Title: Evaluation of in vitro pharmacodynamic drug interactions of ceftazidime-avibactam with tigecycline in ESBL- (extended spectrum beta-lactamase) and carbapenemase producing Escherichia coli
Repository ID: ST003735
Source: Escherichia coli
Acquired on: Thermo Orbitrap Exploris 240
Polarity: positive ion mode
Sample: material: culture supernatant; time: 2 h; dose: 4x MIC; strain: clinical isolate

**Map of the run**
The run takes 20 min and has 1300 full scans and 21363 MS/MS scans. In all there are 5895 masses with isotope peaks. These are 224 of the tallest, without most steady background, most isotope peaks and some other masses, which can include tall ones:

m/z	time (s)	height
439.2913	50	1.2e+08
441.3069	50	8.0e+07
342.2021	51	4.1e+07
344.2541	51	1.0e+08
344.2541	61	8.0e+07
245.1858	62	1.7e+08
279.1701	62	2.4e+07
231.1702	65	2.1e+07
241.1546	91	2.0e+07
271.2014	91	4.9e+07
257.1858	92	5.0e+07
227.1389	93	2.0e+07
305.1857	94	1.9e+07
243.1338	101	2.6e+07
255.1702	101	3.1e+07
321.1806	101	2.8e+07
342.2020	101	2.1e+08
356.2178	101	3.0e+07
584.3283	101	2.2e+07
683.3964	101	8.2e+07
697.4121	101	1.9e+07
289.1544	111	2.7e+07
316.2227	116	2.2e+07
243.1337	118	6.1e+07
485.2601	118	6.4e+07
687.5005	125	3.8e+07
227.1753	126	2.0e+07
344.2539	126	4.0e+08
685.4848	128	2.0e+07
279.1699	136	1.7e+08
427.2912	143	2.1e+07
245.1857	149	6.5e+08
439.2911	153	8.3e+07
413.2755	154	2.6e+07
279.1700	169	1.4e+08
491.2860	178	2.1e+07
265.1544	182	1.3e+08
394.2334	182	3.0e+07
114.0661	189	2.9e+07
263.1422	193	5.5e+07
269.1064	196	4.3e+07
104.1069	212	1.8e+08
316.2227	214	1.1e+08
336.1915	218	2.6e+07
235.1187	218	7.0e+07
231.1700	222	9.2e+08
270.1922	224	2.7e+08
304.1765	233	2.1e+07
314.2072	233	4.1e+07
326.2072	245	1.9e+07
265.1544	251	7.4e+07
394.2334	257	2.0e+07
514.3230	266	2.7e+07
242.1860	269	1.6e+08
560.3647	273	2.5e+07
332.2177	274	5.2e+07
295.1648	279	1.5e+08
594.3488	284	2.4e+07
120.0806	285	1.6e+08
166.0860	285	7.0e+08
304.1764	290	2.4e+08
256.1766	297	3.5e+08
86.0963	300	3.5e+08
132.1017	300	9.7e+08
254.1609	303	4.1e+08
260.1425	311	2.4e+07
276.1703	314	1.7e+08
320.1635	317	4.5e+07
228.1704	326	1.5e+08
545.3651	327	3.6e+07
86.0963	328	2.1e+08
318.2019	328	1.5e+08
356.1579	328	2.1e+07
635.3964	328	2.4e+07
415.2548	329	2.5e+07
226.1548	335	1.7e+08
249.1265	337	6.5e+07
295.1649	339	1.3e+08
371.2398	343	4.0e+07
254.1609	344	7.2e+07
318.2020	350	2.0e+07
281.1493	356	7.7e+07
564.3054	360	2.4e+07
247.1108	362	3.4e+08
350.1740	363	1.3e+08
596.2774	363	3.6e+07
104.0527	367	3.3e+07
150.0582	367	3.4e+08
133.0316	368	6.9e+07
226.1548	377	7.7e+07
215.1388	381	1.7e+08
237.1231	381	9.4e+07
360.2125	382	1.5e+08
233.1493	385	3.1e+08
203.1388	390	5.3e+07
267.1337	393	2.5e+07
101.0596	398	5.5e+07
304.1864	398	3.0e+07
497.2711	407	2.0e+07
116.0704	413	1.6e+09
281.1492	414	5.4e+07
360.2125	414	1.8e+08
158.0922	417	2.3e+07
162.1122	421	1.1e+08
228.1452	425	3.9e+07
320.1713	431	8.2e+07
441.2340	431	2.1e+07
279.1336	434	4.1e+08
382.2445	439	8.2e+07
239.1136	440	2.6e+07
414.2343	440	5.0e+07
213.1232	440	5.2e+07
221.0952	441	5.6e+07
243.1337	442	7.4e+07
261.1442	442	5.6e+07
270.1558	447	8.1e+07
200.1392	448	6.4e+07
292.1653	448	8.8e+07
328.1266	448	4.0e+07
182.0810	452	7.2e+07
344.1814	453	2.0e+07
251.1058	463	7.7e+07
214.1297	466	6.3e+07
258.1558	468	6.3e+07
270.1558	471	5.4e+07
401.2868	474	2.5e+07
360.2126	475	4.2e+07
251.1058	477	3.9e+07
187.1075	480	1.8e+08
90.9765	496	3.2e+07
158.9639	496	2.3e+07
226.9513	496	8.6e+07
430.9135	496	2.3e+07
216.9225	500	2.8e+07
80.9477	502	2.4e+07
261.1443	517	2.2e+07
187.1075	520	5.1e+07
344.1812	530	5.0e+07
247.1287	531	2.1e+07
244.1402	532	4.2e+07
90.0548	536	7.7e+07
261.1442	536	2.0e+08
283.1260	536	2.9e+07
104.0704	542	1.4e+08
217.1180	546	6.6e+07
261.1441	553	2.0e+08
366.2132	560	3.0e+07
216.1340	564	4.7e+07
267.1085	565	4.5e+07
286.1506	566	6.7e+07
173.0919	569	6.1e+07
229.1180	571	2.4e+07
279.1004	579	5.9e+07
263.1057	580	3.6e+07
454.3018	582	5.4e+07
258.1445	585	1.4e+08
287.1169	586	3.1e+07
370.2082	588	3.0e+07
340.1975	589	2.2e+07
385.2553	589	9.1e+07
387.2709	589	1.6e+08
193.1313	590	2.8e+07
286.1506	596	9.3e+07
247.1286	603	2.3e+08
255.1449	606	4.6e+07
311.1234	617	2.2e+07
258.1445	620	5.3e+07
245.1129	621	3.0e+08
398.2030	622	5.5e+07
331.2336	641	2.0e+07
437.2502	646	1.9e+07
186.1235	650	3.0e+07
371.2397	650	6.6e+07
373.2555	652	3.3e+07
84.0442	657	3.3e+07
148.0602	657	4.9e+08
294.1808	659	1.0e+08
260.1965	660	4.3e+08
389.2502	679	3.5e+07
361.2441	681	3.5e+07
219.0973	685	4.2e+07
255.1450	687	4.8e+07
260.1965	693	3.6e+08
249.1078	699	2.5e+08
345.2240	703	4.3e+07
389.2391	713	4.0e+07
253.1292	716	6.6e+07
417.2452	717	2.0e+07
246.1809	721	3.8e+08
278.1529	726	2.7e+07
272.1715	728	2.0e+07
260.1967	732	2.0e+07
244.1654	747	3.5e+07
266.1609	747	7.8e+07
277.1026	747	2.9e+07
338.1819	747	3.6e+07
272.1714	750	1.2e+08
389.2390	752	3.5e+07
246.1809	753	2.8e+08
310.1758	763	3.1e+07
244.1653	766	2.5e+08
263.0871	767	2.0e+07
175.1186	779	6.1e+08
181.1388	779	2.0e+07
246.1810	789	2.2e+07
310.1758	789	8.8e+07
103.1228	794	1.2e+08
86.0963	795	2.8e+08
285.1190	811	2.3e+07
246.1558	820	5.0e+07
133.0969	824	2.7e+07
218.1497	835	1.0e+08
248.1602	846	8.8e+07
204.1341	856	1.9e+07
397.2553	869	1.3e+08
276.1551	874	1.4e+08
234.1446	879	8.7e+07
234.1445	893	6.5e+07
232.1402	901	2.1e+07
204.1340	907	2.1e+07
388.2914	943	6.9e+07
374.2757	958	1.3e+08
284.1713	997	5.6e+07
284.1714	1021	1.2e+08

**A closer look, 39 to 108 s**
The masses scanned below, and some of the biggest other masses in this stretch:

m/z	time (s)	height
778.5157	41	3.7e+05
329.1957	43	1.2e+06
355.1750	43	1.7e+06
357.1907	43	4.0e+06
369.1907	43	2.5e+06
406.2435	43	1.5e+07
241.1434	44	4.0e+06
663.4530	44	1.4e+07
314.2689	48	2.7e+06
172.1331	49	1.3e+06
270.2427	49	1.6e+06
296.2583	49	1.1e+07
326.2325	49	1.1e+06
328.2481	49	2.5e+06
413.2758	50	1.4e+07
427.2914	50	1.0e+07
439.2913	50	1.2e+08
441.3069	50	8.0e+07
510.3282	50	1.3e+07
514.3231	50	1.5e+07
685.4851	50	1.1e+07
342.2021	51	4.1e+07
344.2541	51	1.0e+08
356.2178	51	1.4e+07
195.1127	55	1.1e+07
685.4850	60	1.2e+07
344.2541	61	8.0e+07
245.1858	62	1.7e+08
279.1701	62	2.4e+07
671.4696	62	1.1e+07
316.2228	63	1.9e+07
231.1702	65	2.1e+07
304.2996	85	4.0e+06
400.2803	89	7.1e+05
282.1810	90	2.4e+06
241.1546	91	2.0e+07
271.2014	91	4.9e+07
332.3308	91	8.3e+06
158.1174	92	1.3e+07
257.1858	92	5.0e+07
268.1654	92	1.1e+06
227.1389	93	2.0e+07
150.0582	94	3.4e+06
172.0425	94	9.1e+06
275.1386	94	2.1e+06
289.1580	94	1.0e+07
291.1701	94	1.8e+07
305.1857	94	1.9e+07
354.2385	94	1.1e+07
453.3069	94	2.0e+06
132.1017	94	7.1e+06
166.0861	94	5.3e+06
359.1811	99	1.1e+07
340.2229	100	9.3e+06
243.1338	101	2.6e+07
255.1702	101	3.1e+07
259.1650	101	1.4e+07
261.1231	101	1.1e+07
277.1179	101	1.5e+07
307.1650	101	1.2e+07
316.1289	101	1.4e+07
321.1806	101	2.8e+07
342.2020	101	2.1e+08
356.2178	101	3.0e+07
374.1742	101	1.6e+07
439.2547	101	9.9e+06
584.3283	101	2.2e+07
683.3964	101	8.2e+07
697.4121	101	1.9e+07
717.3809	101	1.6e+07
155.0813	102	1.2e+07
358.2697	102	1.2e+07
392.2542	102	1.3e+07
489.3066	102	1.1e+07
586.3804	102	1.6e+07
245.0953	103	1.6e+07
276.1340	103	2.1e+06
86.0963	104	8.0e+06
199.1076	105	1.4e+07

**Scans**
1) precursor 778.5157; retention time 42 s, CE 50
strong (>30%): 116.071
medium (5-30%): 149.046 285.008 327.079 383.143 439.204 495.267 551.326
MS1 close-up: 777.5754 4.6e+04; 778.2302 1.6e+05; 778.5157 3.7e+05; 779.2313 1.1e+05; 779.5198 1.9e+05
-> Small ions: 149.046 C6H5N4O+, 116.071 C5H10NO2+.

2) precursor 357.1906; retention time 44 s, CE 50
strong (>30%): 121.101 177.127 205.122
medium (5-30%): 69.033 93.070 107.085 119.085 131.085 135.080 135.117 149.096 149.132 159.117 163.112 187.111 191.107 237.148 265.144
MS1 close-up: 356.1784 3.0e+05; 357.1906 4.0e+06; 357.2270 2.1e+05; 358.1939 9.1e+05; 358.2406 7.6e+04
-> Likely formula C18H28O7 ([M+H]+, ion C18H29O7+).
Peak assignments: 69.033 C4H5O+; 93.070 C7H9+; 107.085 C8H11+; 119.085 C9H11+; 121.101 C9H13+; 131.085 C10H11+; 135.080 C9H11O+; 135.117 C10H15+; 149.096 C10H13O+; 149.132 C11H17+; 159.117 C12H15+; 163.112 C11H15O+; 177.127 C12H17O+; 187.111 C13H15O+; 191.107 C12H15O2+; 205.122 C13H17O2+; 237.148 C14H21O3+; 265.144 C15H21O4+

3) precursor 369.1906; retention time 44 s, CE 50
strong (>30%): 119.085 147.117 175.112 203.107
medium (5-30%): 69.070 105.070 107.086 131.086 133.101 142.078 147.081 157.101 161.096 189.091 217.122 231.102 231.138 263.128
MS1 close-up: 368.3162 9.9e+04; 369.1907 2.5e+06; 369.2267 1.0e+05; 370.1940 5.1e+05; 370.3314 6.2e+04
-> Likely formula C19H28O7 ([M+H]+, ion C19H29O7+).
Peak assignments: 69.070 C5H9+; 105.070 C8H9+; 107.086 C8H11+; 119.085 C9H11+; 131.086 C10H11+; 133.101 C10H13+; 142.078 C11H10+•; 147.081 C10H11O+; 147.117 C11H15+; 157.101 C12H13+; 161.096 C11H13O+; 175.112 C12H15O+; 189.091 C12H13O2+; 203.107 C13H15O2+; 217.122 C14H17O2+; 231.138 C15H19O2+; 263.128 C15H19O4+

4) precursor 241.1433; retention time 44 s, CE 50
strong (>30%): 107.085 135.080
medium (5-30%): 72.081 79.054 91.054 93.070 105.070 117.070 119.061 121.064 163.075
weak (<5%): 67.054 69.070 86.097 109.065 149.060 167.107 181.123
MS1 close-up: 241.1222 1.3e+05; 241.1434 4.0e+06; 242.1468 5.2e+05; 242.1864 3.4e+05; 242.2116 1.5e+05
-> Likely formula C13H20O4 ([M+H]+, ion C13H21O4+).
Peak assignments: 79.054 C6H7+; 91.054 C7H7+; 93.070 C7H9+; 105.070 C8H9+; 107.085 C8H11+; 117.070 C9H9+; 121.064 C8H9O+; 135.080 C9H11O+; 163.075 C10H11O2+; 167.107 C10H15O2+
Candidates for C13H20O4 [M+H]+, with the chance of each: CCOC(=O)C(C)=CC1C(C(=O)OC)C1(C)C 0.12; 1-O-ethyl 9-O-methyl (2E,7E)-2-methylnona-2,7-dienedioate, CCOC(=O)C(C)=CCCCC=CC(=O)OC 0.06; CCOC(=O)C1C(C=C(C)C(=O)OC)C1(C)C 0.05; CCOC(=O)C(C)=CC=CCC(C)C(=O)OC 0.04; other 0.73

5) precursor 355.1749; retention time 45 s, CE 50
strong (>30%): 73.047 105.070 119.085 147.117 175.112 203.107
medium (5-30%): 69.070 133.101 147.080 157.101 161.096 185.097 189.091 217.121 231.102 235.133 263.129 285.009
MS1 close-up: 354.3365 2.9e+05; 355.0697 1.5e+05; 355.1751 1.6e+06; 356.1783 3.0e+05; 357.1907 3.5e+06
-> Likely formula C18H26O7 ([M+H]+, ion C18H27O7+).
Peak assignments: 69.070 C5H9+; 105.070 C8H9+; 119.085 C9H11+; 133.101 C10H13+; 147.080 C10H11O+; 147.117 C11H15+; 157.101 C12H13+; 161.096 C11H13O+; 175.112 C12H15O+; 185.097 C13H13O+; 189.091 C12H13O2+; 203.107 C13H15O2+; 235.133 C14H19O3+

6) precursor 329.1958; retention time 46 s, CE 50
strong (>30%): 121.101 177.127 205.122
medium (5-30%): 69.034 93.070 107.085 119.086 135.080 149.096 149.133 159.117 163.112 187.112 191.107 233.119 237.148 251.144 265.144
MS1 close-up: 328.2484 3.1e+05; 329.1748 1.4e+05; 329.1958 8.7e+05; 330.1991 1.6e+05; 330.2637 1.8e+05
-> Likely formula C17H28O6 ([M+H]+, ion C17H29O6+).
Peak assignments: 69.034 C4H5O+; 93.070 C7H9+; 107.085 C8H11+; 119.086 C9H11+; 121.101 C9H13+; 135.080 C9H11O+; 149.096 C10H13O+; 149.133 C11H17+; 159.117 C12H15+; 163.112 C11H15O+; 177.127 C12H17O+; 237.148 C14H21O3+; 265.144 C15H21O4+

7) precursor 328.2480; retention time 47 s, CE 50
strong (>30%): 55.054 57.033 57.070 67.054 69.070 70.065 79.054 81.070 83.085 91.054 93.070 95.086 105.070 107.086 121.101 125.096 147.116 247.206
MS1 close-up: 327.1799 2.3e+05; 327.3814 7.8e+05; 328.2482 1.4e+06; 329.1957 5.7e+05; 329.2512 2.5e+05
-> The ion is C18H34NO4+.
Peak assignments: 55.054 C4H7+; 57.033 C3H5O+; 57.070 C4H9+; 67.054 C5H7+; 69.070 C5H9+; 79.054 C6H7+; 81.070 C6H9+; 83.085 C6H11+; 91.054 C7H7+; 93.070 C7H9+; 95.086 C7H11+; 105.070 C8H9+; 107.086 C8H11+; 121.101 C9H13+; 125.096 C8H13O+; 147.116 C11H15+; 247.206 C17H27O+

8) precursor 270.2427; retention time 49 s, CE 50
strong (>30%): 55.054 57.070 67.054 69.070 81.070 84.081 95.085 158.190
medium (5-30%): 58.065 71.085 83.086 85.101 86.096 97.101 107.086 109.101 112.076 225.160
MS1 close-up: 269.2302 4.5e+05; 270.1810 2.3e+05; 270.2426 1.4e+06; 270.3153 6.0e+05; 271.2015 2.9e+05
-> The ion is C16H32NO2+.
Peak assignments: 55.054 C4H7+; 57.070 C4H9+; 58.065 C3H8N+; 67.054 C5H7+; 69.070 C5H9+; 71.085 C5H11+; 81.070 C6H9+; 83.086 C6H11+; 84.081 C5H10N+; 85.101 C6H13+; 86.096 C5H12N+; 95.085 C7H11+; 97.101 C7H13+; 107.086 C8H11+; 109.101 C8H13+; 112.076 C6H10NO+; 158.190 C10H24N+

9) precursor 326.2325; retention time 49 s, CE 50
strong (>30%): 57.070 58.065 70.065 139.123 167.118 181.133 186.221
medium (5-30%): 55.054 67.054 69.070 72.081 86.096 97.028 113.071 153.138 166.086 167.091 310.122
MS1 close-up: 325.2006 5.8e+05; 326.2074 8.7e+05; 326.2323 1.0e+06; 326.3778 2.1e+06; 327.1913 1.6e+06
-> The ion is C18H32NO4+. This ion alone may not settle the call.
Peak assignments: 55.054 C4H7+; 57.070 C4H9+; 58.065 C3H8N+; 67.054 C5H7+; 69.070 C5H9+; 70.065 C4H8N+; 72.081 C4H10N+; 86.096 C5H12N+; 97.028 C5H5O2+; 166.086 C9H12NO2+; 186.221 C12H28N+

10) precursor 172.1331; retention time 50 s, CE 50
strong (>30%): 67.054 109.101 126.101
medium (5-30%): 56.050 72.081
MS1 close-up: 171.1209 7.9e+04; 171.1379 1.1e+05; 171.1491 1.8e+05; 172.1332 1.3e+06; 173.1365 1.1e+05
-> Likely formula C9H17NO2 ([M+H]+, ion C9H18NO2+).
Peak assignments: 56.050 C3H6N+; 67.054 C5H7+; 72.081 C4H10N+; 109.101 C8H13+
Candidates for C9H17NO2 [M+H]+, with the chance of each: 1-Amino-4-ethylcyclohexanecarboxylic acid, CCC1CCC(N)(C(=O)O)CC1 0.29; gabapentin, NCC1(CC(=O)O)CCCCC1 0.03; other 0.68

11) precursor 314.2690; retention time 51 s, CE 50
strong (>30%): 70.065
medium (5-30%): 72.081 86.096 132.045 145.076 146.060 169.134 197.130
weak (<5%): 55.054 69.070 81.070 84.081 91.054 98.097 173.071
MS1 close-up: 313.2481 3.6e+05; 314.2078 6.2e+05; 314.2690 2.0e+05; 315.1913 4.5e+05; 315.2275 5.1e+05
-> The ion is C18H36NO3+.
Peak assignments: 70.065 C4H8N+; 72.081 C4H10N+; 84.081 C5H10N+; 86.096 C5H12N+

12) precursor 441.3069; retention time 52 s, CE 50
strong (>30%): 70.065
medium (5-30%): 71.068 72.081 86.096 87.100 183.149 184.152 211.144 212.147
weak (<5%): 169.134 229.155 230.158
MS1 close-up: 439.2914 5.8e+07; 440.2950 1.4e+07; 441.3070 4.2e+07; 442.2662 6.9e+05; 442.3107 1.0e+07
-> Likely formula C22H40N4O5 ([M+H]+, ion C22H41N4O5+).
Peak assignments: 70.065 C4H8N+; 72.081 C4H10N+; 86.096 C5H12N+; 183.149 C10H19N2O+; 211.144 C11H19N2O2+; 229.155 C11H21N2O3+

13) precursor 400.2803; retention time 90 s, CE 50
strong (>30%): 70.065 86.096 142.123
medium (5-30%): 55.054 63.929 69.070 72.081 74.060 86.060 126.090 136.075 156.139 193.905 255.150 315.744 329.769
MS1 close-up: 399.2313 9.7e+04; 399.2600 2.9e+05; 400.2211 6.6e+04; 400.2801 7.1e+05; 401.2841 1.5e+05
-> Formula C20H37N3O5 ([M+H]+), rings plus double bonds: 4. No structure assigned.
Peak assignments: 55.054 C4H7+; 69.070 C5H9+; 70.065 C4H8N+; 72.081 C4H10N+; 74.060 C3H8NO+; 86.060 C4H8NO+; 86.096 C5H12N+; 136.075 C8H10NO+; 142.123 C8H16NO+; 156.139 C9H18NO+

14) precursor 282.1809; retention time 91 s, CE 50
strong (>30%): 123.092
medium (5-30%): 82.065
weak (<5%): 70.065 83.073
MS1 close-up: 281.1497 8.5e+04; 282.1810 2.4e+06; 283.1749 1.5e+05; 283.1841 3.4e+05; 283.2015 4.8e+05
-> Likely formula C14H23N3O3 ([M+H]+, ion C14H24N3O3+). Class: Carboxylic acids and derivatives.
Peak assignments: 70.065 C4H8N+; 82.065 C5H8N+; 123.092 C7H11N2+

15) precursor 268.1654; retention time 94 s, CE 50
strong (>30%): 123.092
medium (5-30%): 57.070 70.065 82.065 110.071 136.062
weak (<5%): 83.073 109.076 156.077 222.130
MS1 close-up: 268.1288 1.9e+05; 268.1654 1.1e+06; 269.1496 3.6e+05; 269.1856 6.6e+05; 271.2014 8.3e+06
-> Likely formula C13H21N3O3 ([M+H]+, ion C13H22N3O3+).
Peak assignments: 57.070 C4H9+; 70.065 C4H8N+; 82.065 C5H8N+; 110.071 C5H8N3+; 123.092 C7H11N2+

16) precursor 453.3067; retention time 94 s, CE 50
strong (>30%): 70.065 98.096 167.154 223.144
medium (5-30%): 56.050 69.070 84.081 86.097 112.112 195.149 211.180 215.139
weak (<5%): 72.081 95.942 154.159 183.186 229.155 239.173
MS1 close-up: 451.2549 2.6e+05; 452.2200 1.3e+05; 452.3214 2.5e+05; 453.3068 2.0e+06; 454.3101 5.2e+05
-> Tentative composition C23H41N4O5+.
Peak assignments: 56.050 C3H6N+; 69.070 C5H9+; 70.065 C4H8N+; 84.081 C5H10N+; 86.097 C5H12N+; 98.096 C6H12N+; 112.112 C7H14N+; 167.154 C10H19N2+; 195.149 C11H19N2O+; 211.180 C12H23N2O+; 215.139 C10H19N2O3+; 223.144 C12H19N2O2+

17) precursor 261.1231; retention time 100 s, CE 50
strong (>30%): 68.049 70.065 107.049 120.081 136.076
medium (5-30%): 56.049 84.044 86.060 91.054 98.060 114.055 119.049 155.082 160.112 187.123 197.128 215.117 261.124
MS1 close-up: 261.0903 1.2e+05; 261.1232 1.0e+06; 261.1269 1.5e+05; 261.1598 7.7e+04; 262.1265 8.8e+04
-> The ion is C14H17N2O3+. Class: Carboxylic acids and derivatives.
Peak assignments: 56.049 C3H6N+; 68.049 C4H6N+; 70.065 C4H8N+; 84.044 C4H6NO+; 86.060 C4H8NO+; 91.054 C7H7+; 98.060 C5H8NO+; 107.049 C7H7O+; 114.055 C5H8NO2+; 119.049 C8H7O+; 120.081 C8H10N+; 136.076 C8H10NO+; 155.082 C7H11N2O2+; 160.112 C11H14N+; 187.123 C12H15N2+; 215.117 C13H15N2O+; 261.124 precursor
Candidates for C14H16N2O3 [M+H]+, with the chance of each: cyclo(-L-Phe-D-6-Hyp), O=C1C(Cc2ccccc2)N=C(O)C2(O)CCCN12 0.13; cyclo(Phe-4-Hyp), O=C1C(Cc2ccccc2)N=C(O)C2CC(O)CN12 0.06; 3S-hydroxylcyclo(S-Pro-S-Phe), O=C1NC(Cc2ccccc2)C(=O)N2C(O)CCC12 0.06; other 0.75

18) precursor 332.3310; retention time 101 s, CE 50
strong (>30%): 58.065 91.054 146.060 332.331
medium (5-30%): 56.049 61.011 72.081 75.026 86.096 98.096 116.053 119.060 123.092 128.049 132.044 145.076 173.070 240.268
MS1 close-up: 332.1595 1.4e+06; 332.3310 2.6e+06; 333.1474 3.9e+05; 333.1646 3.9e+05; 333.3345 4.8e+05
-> The ion is C23H42N+. Class: Benzene and substituted derivatives.
Peak assignments: 56.049 C3H6N+; 58.065 C3H8N+; 72.081 C4H10N+; 86.096 C5H12N+; 91.054 C7H7+; 98.096 C6H12N+; 240.268 C16H34N+; 332.331 precursor

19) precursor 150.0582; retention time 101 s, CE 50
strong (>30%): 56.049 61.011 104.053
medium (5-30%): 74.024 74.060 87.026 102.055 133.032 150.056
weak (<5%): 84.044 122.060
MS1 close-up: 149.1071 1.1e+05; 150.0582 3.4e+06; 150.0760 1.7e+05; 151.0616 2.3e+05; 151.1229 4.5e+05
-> Putatively Methionine (C5H11NO2S, [M+H]+): CSCCC(N)C(=O)O. (Organic acids and derivatives > Carboxylic acids and derivatives).
Peak assignments: 56.049 C3H6N+; 61.011 C2H5S+; 74.024 C2H4NO2+; 74.060 C3H8NO+; 84.044 C4H6NO+; 87.026 C4H7S+; 102.055 C4H8NO2+; 104.053 C4H10NS+; 133.032 C5H9O2S+

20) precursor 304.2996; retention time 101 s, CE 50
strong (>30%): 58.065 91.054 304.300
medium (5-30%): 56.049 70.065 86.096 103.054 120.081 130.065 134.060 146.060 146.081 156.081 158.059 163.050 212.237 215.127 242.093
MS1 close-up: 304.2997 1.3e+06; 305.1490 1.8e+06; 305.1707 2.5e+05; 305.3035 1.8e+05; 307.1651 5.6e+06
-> The ion is C21H38N+. Class: Benzene and substituted derivatives.
Peak assignments: 56.049 C3H6N+; 58.065 C3H8N+; 70.065 C4H8N+; 86.096 C5H12N+; 91.054 C7H7+; 103.054 C8H7+; 120.081 C8H10N+; 212.237 C14H30N+; 304.300 precursor

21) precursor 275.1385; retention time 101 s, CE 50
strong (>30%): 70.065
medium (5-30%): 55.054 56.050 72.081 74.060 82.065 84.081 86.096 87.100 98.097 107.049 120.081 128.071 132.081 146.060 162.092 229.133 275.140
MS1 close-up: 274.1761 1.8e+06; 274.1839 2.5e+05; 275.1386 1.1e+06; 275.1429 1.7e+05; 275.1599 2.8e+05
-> Tentative composition C15H19N2O3+.
Peak assignments: 55.054 C4H7+; 56.050 C3H6N+; 70.065 C4H8N+; 72.081 C4H10N+; 74.060 C3H8NO+; 82.065 C5H8N+; 84.081 C5H10N+; 86.096 C5H12N+; 98.097 C6H12N+; 107.049 C7H7O+; 120.081 C8H10N+; 128.071 C6H10NO2+; 132.081 C9H10N+; 146.060 C9H8NO+; 162.092 C10H12NO+; 229.133 C14H17N2O+; 275.140 precursor

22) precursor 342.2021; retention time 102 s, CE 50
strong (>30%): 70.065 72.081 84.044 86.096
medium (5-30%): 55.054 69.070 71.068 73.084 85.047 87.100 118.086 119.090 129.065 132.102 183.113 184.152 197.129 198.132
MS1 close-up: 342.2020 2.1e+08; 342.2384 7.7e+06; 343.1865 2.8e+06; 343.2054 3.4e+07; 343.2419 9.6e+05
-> The ion is C16H28N3O5+.
Peak assignments: 55.054 C4H7+; 69.070 C5H9+; 70.065 C4H8N+; 72.081 C4H10N+; 84.044 C4H6NO+; 86.096 C5H12N+; 118.086 C5H12NO2+; 129.065 C5H9N2O2+; 132.102 C6H14NO2+; 183.113 C9H15N2O2+; 197.129 C10H17N2O2+

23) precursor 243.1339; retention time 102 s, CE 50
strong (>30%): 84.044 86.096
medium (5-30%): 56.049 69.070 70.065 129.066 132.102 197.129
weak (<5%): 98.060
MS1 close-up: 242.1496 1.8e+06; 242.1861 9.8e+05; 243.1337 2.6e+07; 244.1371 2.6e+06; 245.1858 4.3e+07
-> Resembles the [M+H]+ spectrum of Pyroglutamylvaline (CC(C)C(NC(=O)C1CCC(=O)N1)C(=O)O, m/z 229.1183); the precursor differs by +CH2. That gives C11H18N2O4 ([M+H]+). Likely change: one more CH2 (methylated form or homolog). The link is tentative.
Peak assignments: 56.049 C3H6N+; 69.070 C5H9+; 70.065 C4H8N+; 84.044 C4H6NO+; 86.096 C5H12N+; 98.060 C5H8NO+; 129.066 C5H9N2O2+; 132.102 C6H14NO2+; 197.129 C10H17N2O2+

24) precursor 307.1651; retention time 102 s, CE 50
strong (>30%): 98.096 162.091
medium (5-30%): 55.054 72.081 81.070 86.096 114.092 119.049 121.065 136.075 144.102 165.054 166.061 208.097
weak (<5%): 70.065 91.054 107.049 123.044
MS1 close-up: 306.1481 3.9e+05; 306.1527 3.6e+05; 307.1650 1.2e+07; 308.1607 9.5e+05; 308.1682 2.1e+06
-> Likely formula C16H22N2O4 ([M+H]+, ion C16H23N2O4+). Class: Carboxylic acids and derivatives.
Peak assignments: 55.054 C4H7+; 70.065 C4H8N+; 72.081 C4H10N+; 81.070 C6H9+; 86.096 C5H12N+; 91.054 C7H7+; 98.096 C6H12N+; 114.092 C6H12NO+; 119.049 C8H7O+; 121.065 C8H9O+; 123.044 C7H7O2+; 136.075 C8H10NO+; 144.102 C7H14NO2+; 162.091 C10H12NO+; 165.054 C9H9O3+; 208.097 C11H14NO3+

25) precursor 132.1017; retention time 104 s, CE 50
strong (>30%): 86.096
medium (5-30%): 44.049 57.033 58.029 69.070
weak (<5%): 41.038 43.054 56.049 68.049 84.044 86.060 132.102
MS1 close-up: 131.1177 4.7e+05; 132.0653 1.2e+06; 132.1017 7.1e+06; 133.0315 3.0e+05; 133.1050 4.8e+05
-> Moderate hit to Leucine, CC(C)CC(N)C(=O)O; C6H13NO2 as [M+H]+. The formula is firmer than the structure. The isomer Norleucine (CCCCC(N)C(=O)O) fits about as well. Class: Organic acids and derivatives > Carboxylic acids and derivatives.
Peak assignments: 41.038 C3H5+; 43.054 C3H7+; 44.049 C2H6N+; 69.070 C5H9+; 86.096 C5H12N+; 132.102 precursor

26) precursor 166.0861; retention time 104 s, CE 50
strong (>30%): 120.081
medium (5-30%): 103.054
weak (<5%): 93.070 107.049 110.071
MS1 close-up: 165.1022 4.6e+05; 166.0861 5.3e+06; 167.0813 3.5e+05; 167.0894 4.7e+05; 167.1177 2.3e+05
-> The ion is C9H12NO2+. Class: Carboxylic acids and derivatives. Possibly formed in the source.
Peak assignments: 103.054 C8H7+; 120.081 C8H10N+

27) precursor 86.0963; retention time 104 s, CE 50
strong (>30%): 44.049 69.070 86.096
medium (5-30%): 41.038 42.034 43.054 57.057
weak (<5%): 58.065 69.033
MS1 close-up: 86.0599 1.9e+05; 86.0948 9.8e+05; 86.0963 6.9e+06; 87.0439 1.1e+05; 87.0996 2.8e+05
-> The ion is C5H12N+. Possibly formed in the source.
Peak assignments: 41.038 C3H5+; 42.034 C2H4N+; 43.054 C3H7+; 44.049 C2H6N+; 69.070 C5H9+; 86.096 precursor

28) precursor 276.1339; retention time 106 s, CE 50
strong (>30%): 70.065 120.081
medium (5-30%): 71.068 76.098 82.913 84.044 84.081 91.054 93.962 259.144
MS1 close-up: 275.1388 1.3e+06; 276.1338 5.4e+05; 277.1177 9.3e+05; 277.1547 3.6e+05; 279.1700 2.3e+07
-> Tentative composition C14H18N3O3+. Class: Carboxylic acids and derivatives.
Peak assignments: 70.065 C4H8N+; 84.044 C4H6NO+; 84.081 C5H10N+; 91.054 C7H7+; 120.081 C8H10N+

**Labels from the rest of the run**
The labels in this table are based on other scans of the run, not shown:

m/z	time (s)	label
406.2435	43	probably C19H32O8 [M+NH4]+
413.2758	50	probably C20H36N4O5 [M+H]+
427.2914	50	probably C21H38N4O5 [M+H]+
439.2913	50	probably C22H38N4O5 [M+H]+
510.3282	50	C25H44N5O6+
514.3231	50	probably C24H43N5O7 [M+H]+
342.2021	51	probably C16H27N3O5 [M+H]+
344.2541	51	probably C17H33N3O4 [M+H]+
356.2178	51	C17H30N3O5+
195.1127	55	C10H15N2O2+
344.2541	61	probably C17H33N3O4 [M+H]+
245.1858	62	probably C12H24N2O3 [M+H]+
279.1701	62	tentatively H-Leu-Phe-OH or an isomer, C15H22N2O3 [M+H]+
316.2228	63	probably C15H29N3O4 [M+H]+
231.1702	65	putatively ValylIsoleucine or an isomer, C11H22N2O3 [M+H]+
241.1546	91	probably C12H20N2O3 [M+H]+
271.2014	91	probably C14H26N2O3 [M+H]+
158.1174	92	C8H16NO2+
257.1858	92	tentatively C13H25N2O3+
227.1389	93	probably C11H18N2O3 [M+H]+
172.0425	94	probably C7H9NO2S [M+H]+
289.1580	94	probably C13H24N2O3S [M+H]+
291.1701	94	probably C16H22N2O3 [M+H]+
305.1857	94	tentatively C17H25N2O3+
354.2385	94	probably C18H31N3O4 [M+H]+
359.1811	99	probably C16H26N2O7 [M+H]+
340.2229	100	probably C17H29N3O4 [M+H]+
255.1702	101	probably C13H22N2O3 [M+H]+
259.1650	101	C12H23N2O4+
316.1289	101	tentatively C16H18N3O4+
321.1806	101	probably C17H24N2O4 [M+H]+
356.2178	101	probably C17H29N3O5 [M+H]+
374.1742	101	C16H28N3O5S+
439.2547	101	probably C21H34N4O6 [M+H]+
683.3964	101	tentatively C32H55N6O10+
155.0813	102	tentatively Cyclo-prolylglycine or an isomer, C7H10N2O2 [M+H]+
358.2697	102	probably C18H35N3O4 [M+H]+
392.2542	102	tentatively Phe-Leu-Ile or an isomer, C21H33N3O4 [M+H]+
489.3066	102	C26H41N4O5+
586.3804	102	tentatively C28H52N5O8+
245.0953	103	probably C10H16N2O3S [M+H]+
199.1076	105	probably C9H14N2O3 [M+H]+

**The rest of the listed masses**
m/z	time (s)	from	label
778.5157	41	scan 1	unlabelled
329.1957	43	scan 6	probably C17H28O6 [M+H]+
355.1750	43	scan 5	probably C18H26O7 [M+H]+
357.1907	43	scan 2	probably C18H28O7 [M+H]+
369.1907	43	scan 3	probably C19H28O7 [M+H]+
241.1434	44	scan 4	probably C13H20O4 [M+H]+
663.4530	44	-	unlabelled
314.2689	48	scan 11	C18H36NO3+
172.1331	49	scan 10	probably C9H17NO2 [M+H]+
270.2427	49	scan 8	C16H32NO2+
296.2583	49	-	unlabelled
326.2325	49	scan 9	probably C18H32NO4+
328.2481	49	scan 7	C18H34NO4+
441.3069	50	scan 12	probably C22H40N4O5 [M+H]+
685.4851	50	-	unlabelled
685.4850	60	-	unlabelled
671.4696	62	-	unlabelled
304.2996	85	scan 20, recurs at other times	C21H38N+ (perhaps background, or a peak's tail)
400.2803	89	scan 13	probably C20H37N3O5 [M+H]+
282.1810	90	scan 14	probably C14H23N3O3 [M+H]+
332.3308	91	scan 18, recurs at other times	C23H42N+ (perhaps background, or a peak's tail)
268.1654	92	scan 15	probably C13H21N3O3 [M+H]+
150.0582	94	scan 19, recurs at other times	putatively Methionine, C5H11NO2S [M+H]+ (perhaps background, or a peak's tail)
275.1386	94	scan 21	tentatively C15H19N2O3+
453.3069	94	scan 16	tentatively C23H41N4O5+
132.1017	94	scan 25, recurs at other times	tentatively Leucine or an isomer, C6H13NO2 [M+H]+ (perhaps background, or a peak's tail)
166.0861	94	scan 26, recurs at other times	C9H12NO2+ (perhaps background, or a peak's tail)
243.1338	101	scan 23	probably C11H18N2O4 [M+H]+
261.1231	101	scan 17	C14H17N2O3+
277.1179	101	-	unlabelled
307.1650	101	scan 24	probably C16H22N2O4 [M+H]+
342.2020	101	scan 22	C16H28N3O5+
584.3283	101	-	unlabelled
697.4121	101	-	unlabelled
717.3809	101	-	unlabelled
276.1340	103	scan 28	tentatively C14H18N3O3+
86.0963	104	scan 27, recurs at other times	C5H12N+ (perhaps background, or a peak's tail)